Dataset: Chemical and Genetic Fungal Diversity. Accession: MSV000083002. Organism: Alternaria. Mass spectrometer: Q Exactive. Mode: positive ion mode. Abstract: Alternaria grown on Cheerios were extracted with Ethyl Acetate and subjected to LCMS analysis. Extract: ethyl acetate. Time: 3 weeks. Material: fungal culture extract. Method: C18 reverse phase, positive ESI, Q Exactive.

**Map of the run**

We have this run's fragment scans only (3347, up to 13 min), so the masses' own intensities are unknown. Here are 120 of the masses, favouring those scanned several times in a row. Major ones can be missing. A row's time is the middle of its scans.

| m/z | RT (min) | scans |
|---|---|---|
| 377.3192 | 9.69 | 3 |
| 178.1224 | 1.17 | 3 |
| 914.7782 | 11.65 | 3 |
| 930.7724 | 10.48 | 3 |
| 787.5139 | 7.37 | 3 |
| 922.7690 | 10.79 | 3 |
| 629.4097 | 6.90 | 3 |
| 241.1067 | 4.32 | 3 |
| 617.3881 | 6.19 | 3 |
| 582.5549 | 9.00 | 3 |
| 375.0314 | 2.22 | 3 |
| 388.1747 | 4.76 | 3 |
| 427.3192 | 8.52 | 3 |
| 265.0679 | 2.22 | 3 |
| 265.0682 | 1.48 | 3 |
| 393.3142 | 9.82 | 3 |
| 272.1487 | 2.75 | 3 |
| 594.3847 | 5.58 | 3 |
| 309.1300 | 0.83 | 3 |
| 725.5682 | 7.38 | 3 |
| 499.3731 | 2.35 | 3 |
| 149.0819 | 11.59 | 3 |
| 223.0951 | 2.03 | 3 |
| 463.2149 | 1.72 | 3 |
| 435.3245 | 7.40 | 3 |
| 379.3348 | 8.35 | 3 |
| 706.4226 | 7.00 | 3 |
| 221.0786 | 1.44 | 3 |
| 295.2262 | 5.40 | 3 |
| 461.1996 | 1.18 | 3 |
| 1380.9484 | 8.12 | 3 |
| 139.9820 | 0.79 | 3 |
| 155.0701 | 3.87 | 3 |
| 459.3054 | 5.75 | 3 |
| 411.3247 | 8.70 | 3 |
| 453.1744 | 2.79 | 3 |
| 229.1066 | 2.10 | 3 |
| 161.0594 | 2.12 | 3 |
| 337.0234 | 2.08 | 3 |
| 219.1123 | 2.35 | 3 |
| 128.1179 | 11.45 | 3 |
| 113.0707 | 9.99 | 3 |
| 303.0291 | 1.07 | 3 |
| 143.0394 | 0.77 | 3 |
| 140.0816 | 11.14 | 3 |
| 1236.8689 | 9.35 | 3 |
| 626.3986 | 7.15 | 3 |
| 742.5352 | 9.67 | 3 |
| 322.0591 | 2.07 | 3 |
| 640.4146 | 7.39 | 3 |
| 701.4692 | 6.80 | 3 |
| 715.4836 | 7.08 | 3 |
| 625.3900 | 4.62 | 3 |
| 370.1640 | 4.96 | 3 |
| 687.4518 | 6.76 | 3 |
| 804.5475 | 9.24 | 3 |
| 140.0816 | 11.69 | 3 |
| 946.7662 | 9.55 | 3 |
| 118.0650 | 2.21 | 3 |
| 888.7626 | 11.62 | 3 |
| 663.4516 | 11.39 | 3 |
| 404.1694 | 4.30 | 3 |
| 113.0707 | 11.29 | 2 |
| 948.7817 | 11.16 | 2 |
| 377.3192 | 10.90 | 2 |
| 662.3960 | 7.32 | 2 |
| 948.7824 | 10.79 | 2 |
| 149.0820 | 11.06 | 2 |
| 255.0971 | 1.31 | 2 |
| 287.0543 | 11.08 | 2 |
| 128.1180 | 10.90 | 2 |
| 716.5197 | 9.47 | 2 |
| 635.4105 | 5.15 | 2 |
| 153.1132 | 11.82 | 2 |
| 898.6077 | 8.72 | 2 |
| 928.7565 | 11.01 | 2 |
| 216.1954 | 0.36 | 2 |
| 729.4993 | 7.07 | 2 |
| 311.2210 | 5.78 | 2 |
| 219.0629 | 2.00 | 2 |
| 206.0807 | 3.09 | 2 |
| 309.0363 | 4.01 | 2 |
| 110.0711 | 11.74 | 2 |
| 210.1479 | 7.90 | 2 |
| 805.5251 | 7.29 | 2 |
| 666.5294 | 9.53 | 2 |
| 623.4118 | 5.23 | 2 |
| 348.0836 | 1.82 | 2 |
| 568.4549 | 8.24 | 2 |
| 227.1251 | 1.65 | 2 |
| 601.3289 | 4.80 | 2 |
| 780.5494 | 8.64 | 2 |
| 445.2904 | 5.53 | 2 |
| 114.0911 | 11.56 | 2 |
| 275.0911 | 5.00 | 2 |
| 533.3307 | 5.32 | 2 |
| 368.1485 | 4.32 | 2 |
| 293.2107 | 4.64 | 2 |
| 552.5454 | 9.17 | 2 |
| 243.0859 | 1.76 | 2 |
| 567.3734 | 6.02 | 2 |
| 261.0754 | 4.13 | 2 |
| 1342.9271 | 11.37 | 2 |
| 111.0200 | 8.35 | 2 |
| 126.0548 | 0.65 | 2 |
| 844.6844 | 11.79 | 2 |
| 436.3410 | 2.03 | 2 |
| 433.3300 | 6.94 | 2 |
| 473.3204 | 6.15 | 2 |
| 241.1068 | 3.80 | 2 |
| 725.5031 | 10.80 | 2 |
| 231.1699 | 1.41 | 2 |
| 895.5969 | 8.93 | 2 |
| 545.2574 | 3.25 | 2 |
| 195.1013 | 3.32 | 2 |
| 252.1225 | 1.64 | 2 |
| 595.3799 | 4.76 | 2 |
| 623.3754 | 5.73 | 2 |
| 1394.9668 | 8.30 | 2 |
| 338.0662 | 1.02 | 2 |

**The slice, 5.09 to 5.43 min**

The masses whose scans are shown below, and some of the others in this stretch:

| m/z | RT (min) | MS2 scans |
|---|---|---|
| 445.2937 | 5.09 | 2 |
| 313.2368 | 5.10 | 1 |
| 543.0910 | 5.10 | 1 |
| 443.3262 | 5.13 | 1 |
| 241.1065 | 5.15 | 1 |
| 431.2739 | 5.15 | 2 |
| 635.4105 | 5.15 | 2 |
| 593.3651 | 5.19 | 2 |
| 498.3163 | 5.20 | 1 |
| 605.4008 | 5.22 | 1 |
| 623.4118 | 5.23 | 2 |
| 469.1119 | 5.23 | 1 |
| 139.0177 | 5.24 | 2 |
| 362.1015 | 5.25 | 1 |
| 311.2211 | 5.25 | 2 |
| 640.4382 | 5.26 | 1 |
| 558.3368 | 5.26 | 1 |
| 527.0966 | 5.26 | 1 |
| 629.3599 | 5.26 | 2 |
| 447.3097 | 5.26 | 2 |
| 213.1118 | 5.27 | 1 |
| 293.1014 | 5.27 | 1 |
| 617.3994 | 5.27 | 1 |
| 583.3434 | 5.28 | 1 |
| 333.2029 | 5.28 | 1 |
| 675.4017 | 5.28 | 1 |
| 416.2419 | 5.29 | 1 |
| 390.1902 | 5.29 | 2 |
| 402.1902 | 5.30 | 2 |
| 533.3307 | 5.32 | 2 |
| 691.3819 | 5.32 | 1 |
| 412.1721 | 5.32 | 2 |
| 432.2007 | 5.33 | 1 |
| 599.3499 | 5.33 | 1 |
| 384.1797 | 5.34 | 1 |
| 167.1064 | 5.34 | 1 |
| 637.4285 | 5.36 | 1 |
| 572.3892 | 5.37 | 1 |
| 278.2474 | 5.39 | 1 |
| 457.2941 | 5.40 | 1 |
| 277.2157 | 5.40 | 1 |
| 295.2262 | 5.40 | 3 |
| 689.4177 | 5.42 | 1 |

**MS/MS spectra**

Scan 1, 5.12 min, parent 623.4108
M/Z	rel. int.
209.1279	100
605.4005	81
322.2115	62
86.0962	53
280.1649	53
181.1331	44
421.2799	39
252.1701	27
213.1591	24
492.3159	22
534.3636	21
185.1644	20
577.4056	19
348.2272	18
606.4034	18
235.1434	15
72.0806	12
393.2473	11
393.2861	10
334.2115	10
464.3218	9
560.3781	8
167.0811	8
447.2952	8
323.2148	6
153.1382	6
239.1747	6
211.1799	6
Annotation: Likely formula C31H54N6O7 ([M+H]+, ion C31H55N6O7+). Confidence 0.83.
Fragment ions: 72.0806: C4H10N+; 86.0962: C5H12N+; 153.1382: C9H17N2+; 167.0811: C8H11N2O2+; 181.1331: C10H17N2O+; 185.1644: C10H21N2O+; 209.1279: C11H17N2O2+; 211.1799: C12H23N2O+; 213.1591: C11H21N2O2+; 235.1434: C13H19N2O2+; 239.1747: C13H23N2O2+; 252.1701: C13H22N3O2+; 280.1649: C14H22N3O3+; 322.2115: C17H28N3O3+; 334.2115: C18H28N3O3+; 348.2272: C19H30N3O3+; 393.2473: C20H33N4O4+; 393.2861: C21H37N4O3+; 421.2799: C22H37N4O4+; 447.2952: C24H39N4O4+; 464.3218: C24H42N5O4+; 492.3159: C25H42N5O5+; 534.3636: C28H48N5O5+; 560.3781: C30H50N5O5+; 577.4056: C30H53N6O5+; 605.4005: C31H53N6O6+

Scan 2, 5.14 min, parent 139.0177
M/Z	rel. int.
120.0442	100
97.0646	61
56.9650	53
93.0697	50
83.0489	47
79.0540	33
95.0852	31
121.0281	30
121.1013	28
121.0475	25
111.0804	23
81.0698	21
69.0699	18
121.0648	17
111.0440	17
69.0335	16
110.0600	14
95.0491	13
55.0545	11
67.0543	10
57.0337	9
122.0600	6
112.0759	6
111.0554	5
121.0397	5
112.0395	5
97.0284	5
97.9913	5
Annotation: Likely calcium adduct ion: CaC4H7N2O+. This scan alone may not settle the call. Confidence 0.77.

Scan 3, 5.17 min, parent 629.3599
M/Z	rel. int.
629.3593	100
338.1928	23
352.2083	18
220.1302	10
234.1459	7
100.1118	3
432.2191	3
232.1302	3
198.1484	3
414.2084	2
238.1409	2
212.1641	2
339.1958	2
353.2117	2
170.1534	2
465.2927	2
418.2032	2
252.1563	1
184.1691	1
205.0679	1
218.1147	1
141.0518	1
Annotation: Small ions: 170.1534 C10H20NO+, 100.1118 C6H14N+.

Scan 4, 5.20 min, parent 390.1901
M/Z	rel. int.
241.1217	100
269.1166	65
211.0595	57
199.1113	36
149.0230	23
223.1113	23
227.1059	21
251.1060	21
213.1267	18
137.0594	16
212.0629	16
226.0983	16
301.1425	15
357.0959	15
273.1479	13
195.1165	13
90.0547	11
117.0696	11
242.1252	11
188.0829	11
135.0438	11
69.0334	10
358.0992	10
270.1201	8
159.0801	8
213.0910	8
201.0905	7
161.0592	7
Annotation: Likely formula C21H27NO6 ([M+H]+, ion C21H28NO6+). Confidence 0.85.
Fragment ions: 69.0334: C4H5O+; 90.0547: C3H8NO2+; 117.0696: C9H9+; 135.0438: C8H7O2+; 137.0594: C8H9O2+; 149.0230: C8H5O3+; 159.0801: C11H11O+; 161.0592: C10H9O2+; 188.0829: C12H12O2+•; 195.1165: C15H15+; 199.1113: C14H15O+; 201.0905: C13H13O2+; 211.0595: C10H11O5+; 213.0910: C14H13O2+; 213.1267: C15H17O+; 223.1113: C16H15O+; 226.0983: C15H14O2+•; 227.1059: C15H15O2+; 241.1217: C16H17O2+; 269.1166: C17H17O3+; 273.1479: C17H21O3+; 301.1425: C18H21O4+

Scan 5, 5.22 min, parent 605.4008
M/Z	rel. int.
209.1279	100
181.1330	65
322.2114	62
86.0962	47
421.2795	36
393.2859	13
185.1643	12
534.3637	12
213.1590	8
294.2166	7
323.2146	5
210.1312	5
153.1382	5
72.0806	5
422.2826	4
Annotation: Appears at about the same time as scan 1, and the two masses fit one molecule, C31H54N6O7, as [M+H]+ there and [M+H-H2O]+ here. Without that clue: Small ions: 86.0962 C5H12N+. Possible markers: 86.0962 (leucine or isoleucine immonium).

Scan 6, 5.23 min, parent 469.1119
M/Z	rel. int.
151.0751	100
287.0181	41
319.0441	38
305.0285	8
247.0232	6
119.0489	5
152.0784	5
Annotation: Level 4: C24H21O10+.
Fragment ions: 119.0489: C8H7O+; 151.0751: C9H11O2+; 247.0232: C12H7O6+; 305.0285: C14H9O8+; 319.0441: C15H11O8+

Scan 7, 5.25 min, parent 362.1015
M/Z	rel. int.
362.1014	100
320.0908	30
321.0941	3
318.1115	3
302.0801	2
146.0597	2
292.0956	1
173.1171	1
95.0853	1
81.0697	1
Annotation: Likely formula C21H15NO5 ([M+H]+, ion C21H16NO5+). Confidence 0.96.
Fragment ions: 146.0597: C9H8NO+; 292.0956: C18H14NO3+; 302.0801: C19H12NO3+; 318.1115: C20H16NO3+; 320.0908: C19H14NO4+; 362.1014: precursor

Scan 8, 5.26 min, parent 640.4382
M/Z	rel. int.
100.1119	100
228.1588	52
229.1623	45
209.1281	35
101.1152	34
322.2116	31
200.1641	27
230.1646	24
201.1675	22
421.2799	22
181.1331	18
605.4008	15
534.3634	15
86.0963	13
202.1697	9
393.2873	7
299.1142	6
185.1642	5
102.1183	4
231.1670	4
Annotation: Appears at about the same time as scan 1, and together they fit one molecule, C31H54N6O7, as [M+H]+ there and [M+NH4]+ here. Going by this scan only: Losses from the precursor: H2O + NH3 to 605.4008. Small ions: 100.1119 C6H14N+, 86.0963 C5H12N+.

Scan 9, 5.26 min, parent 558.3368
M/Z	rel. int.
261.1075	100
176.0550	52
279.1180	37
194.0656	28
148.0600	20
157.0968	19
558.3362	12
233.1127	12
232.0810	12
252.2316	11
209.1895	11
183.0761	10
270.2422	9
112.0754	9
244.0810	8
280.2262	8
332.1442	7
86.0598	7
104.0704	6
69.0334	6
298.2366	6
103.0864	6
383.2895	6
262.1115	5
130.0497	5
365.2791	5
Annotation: Small ions: 157.0968 C7H13N2O2+, 130.0497 C5H8NO3+, 112.0754 C6H10NO+, 104.0704 C4H10NO2+, 103.0864 C4H11N2O+, 86.0598 C4H8NO+, 69.0334 C4H5O+.

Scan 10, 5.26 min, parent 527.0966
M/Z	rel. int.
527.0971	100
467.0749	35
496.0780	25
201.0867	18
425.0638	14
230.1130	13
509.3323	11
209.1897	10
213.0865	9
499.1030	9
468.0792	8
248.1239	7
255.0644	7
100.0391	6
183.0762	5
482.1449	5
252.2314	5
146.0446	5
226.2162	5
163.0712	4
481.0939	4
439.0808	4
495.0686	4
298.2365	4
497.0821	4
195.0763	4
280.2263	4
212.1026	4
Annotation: Losses from the precursor: CO to 499.1030, C2H4O2 to 467.0749. Small ions: 146.0446 C5H8NO4+, 100.0391 C4H6NO2+.

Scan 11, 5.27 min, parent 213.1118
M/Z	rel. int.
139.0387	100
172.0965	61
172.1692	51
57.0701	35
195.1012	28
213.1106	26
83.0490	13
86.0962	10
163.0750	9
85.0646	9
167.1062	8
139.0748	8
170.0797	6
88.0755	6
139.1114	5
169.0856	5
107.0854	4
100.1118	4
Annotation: Losses from the precursor: H2O to 195.1012. Small ions: 172.0965 C8H14NO3+, 139.1114 C9H15O+, 139.0387 C7H7O3+, 88.0755 C4H10NO+, 85.0646 C5H9O+, 83.0490 C5H7O+, 57.0701 C4H9+.

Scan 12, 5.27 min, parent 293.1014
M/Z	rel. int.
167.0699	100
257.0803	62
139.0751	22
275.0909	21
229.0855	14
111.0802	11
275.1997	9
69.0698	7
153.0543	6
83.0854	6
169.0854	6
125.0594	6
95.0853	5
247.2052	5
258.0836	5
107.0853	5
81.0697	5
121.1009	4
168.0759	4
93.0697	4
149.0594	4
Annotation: Likely formula C15H16O6 ([M+H]+, ion C15H17O6+). Confidence 1.00.
Possible structures for C15H16O6 [M+H]+ (probability): Altenuene, COc1cc(O)c2c(c1)C1=CC(O)C(O)CC1(C)OC2=O: 46%; something else: 54%
Fragment ions: 69.0698: C5H9+; 81.0697: C6H9+; 83.0854: C6H11+; 93.0697: C7H9+; 95.0853: C7H11+; 107.0853: C8H11+; 111.0802: C7H11O+; 121.1009: C9H13+; 125.0594: C7H9O2+; 139.0751: C8H11O2+; 149.0594: C9H9O2+; 153.0543: C8H9O3+; 167.0699: C9H11O3+; 169.0854: C9H13O3+; 229.0855: C14H13O3+; 257.0803: C15H13O4+; 275.0909: C15H15O5+

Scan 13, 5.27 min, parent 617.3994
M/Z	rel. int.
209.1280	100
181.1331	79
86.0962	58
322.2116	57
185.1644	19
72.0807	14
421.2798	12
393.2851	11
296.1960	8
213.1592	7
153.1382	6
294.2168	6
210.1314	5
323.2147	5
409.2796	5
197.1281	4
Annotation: Tentative composition C32H53N6O6+. Confidence 0.51.
Fragment ions: 72.0807: C4H10N+; 86.0962: C5H12N+; 153.1382: C9H17N2+; 181.1331: C10H17N2O+; 185.1644: C10H21N2O+; 197.1281: C10H17N2O2+; 209.1280: C11H17N2O2+; 213.1592: C11H21N2O2+; 294.2168: C16H28N3O2+; 296.1960: C15H26N3O3+; 322.2116: C17H28N3O3+; 393.2851: C21H37N4O3+; 409.2796: C21H37N4O4+; 421.2798: C22H37N4O4+

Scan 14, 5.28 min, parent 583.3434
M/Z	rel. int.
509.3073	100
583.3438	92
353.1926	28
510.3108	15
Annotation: No confident match or formula.

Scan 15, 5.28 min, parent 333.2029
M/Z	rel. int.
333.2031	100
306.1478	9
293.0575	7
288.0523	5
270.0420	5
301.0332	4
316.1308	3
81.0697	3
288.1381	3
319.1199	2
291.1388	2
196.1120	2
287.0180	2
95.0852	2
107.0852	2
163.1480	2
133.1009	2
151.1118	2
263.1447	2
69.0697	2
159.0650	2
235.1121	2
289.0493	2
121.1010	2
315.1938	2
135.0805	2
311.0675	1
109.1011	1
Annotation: Small ions: 163.1480 C12H19+, 159.0650 C7H11O4+, 151.1118 C10H15O+, 135.0805 C9H11O+, 133.1009 C10H13+, 121.1010 C9H13+, 109.1011 C8H13+, 107.0852 C8H11+, 95.0852 C7H11+, 81.0697 C6H9+, 69.0697 C5H9+.

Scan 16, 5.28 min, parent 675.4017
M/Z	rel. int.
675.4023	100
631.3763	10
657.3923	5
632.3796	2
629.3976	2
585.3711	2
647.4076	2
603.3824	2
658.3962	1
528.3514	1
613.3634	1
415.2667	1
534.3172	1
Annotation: Tentative composition C32H56N6NaO8+. This ion alone may not settle the call. Confidence 0.62.
Fragment ions: 585.3711: C29H50N6NaO5+; 603.3824: C29H52N6NaO6+; 629.3976: C31H54N6NaO6+; 631.3763: C30H52N6NaO7+; 647.4076: C31H56N6NaO7+; 657.3923: C32H54N6NaO7+; 675.4023: precursor

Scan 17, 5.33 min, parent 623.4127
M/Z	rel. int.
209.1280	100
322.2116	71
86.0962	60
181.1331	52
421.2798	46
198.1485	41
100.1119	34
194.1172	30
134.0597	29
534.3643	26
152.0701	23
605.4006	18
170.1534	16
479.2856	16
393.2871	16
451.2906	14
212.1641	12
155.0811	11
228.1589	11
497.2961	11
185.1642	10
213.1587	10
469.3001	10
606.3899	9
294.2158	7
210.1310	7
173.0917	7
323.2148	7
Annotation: Losses from the precursor: H2O to 605.4006. Small ions: 173.0917 C7H13N2O3+, 170.1534 C10H20NO+, 155.0811 C7H11N2O2+, 152.0701 C8H10NO2+, 100.1119 C6H14N+, 86.0962 C5H12N+. Possible markers: 86.0962 (leucine or isoleucine immonium). Ranked ion formulas (unconfirmed): C34H56N4NaO5+ 0.38; C31H55N6O7+ 0.35.

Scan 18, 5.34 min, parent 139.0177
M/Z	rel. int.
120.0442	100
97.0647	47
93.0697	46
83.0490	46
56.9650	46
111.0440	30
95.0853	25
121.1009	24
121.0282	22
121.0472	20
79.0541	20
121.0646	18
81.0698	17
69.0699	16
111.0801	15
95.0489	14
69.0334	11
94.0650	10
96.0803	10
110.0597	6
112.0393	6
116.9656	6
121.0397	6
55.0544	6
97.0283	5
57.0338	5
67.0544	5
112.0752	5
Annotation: Likely calcium adduct ion: CaC4H7N2O+. This scan alone may not settle the call. Confidence 0.77.

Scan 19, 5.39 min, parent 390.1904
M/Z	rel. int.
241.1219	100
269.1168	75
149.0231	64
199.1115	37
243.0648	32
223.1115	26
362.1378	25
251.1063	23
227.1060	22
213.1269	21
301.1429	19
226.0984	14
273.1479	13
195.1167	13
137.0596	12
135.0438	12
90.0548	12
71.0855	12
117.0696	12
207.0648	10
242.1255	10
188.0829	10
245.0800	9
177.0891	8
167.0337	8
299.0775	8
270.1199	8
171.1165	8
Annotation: Likely formula C21H27NO6 ([M+H]+, ion C21H28NO6+). Confidence 0.84.
Fragment ions: 71.0855: C5H11+; 90.0548: C3H8NO2+; 117.0696: C9H9+; 135.0438: C8H7O2+; 137.0596: C8H9O2+; 149.0231: C8H5O3+; 167.0337: C8H7O4+; 171.1165: C13H15+; 195.1167: C15H15+; 199.1115: C14H15O+; 207.0648: C11H11O4+; 213.1269: C15H17O+; 223.1115: C16H15O+; 226.0984: C15H14O2+•; 227.1060: C15H15O2+; 241.1219: C16H17O2+; 243.0648: C14H11O4+; 245.0800: C14H13O4+; 269.1168: C17H17O3+; 273.1479: C17H21O3+; 301.1429: C18H21O4+

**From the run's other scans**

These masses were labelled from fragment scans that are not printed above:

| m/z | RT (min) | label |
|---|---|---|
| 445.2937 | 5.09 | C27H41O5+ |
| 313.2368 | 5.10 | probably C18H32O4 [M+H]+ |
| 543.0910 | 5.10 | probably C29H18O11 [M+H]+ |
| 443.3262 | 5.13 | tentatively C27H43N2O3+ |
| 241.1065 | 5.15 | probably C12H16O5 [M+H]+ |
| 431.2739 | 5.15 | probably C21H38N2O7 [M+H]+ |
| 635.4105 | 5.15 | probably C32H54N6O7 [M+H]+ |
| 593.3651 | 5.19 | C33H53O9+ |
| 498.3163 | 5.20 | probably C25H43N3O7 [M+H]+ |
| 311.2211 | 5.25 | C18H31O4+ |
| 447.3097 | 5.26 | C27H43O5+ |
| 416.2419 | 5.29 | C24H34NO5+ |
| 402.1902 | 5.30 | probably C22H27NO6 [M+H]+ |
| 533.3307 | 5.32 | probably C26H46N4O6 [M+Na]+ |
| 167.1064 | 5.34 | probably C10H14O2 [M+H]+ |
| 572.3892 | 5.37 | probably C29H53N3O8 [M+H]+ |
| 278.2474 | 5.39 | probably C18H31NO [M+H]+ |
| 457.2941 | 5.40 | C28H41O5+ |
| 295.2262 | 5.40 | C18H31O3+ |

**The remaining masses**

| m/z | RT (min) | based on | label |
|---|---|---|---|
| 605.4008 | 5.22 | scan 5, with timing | probably [M+H-H2O]+ of the molecule that gives 623.4118 (C31H54N6O7) |
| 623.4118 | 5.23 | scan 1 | probably C31H54N6O7 [M+H]+ |
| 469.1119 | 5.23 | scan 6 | C24H21O10+ |
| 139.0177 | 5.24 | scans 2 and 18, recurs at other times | probably a calcium adduct ion (perhaps background, or a peak's tail) |
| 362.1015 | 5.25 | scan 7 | probably C21H15NO5 [M+H]+ |
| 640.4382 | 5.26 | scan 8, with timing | probably [M+NH4]+ of the molecule that gives 623.4118 (C31H54N6O7) |
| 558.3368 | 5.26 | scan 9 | unlabelled |
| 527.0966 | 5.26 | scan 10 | unlabelled |
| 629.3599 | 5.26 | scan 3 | unlabelled |
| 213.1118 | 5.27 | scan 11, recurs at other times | unlabelled (perhaps background, or a peak's tail) |
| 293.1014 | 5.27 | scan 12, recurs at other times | probably C15H16O6 [M+H]+ (perhaps background, or a peak's tail) |
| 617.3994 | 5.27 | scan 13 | tentatively C32H53N6O6+ |
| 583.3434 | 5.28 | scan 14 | unlabelled |
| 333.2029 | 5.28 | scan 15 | unlabelled |
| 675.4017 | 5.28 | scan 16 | tentatively C32H56N6NaO8+ |
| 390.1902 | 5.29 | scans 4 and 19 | probably C21H27NO6 [M+H]+ |
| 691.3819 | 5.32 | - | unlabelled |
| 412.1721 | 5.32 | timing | probably [M+Na]+ of the molecule that gives 390.1902 (C21H27NO6) |
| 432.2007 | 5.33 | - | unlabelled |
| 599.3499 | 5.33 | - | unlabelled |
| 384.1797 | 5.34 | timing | probably [M+H-H2O]+ of the molecule that gives 402.1902 (C22H27NO6) |
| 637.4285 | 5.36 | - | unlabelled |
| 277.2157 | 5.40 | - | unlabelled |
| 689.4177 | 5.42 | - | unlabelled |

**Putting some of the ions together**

- At 5.23 min, 3 masses probably come from one molecule, C31H54N6O7: 623.4118 [M+H]+, 640.4382 [M+NH4]+ and 605.4008 [M+H-H2O]+.
- At 5.29 min, 2 masses probably come from one molecule, C21H27NO6: 390.1902 [M+H]+ and 412.1721 [M+Na]+.
- At 5.30 min, 2 masses probably come from one molecule, C22H27NO6: 402.1902 [M+H]+ and 384.1797 [M+H-H2O]+.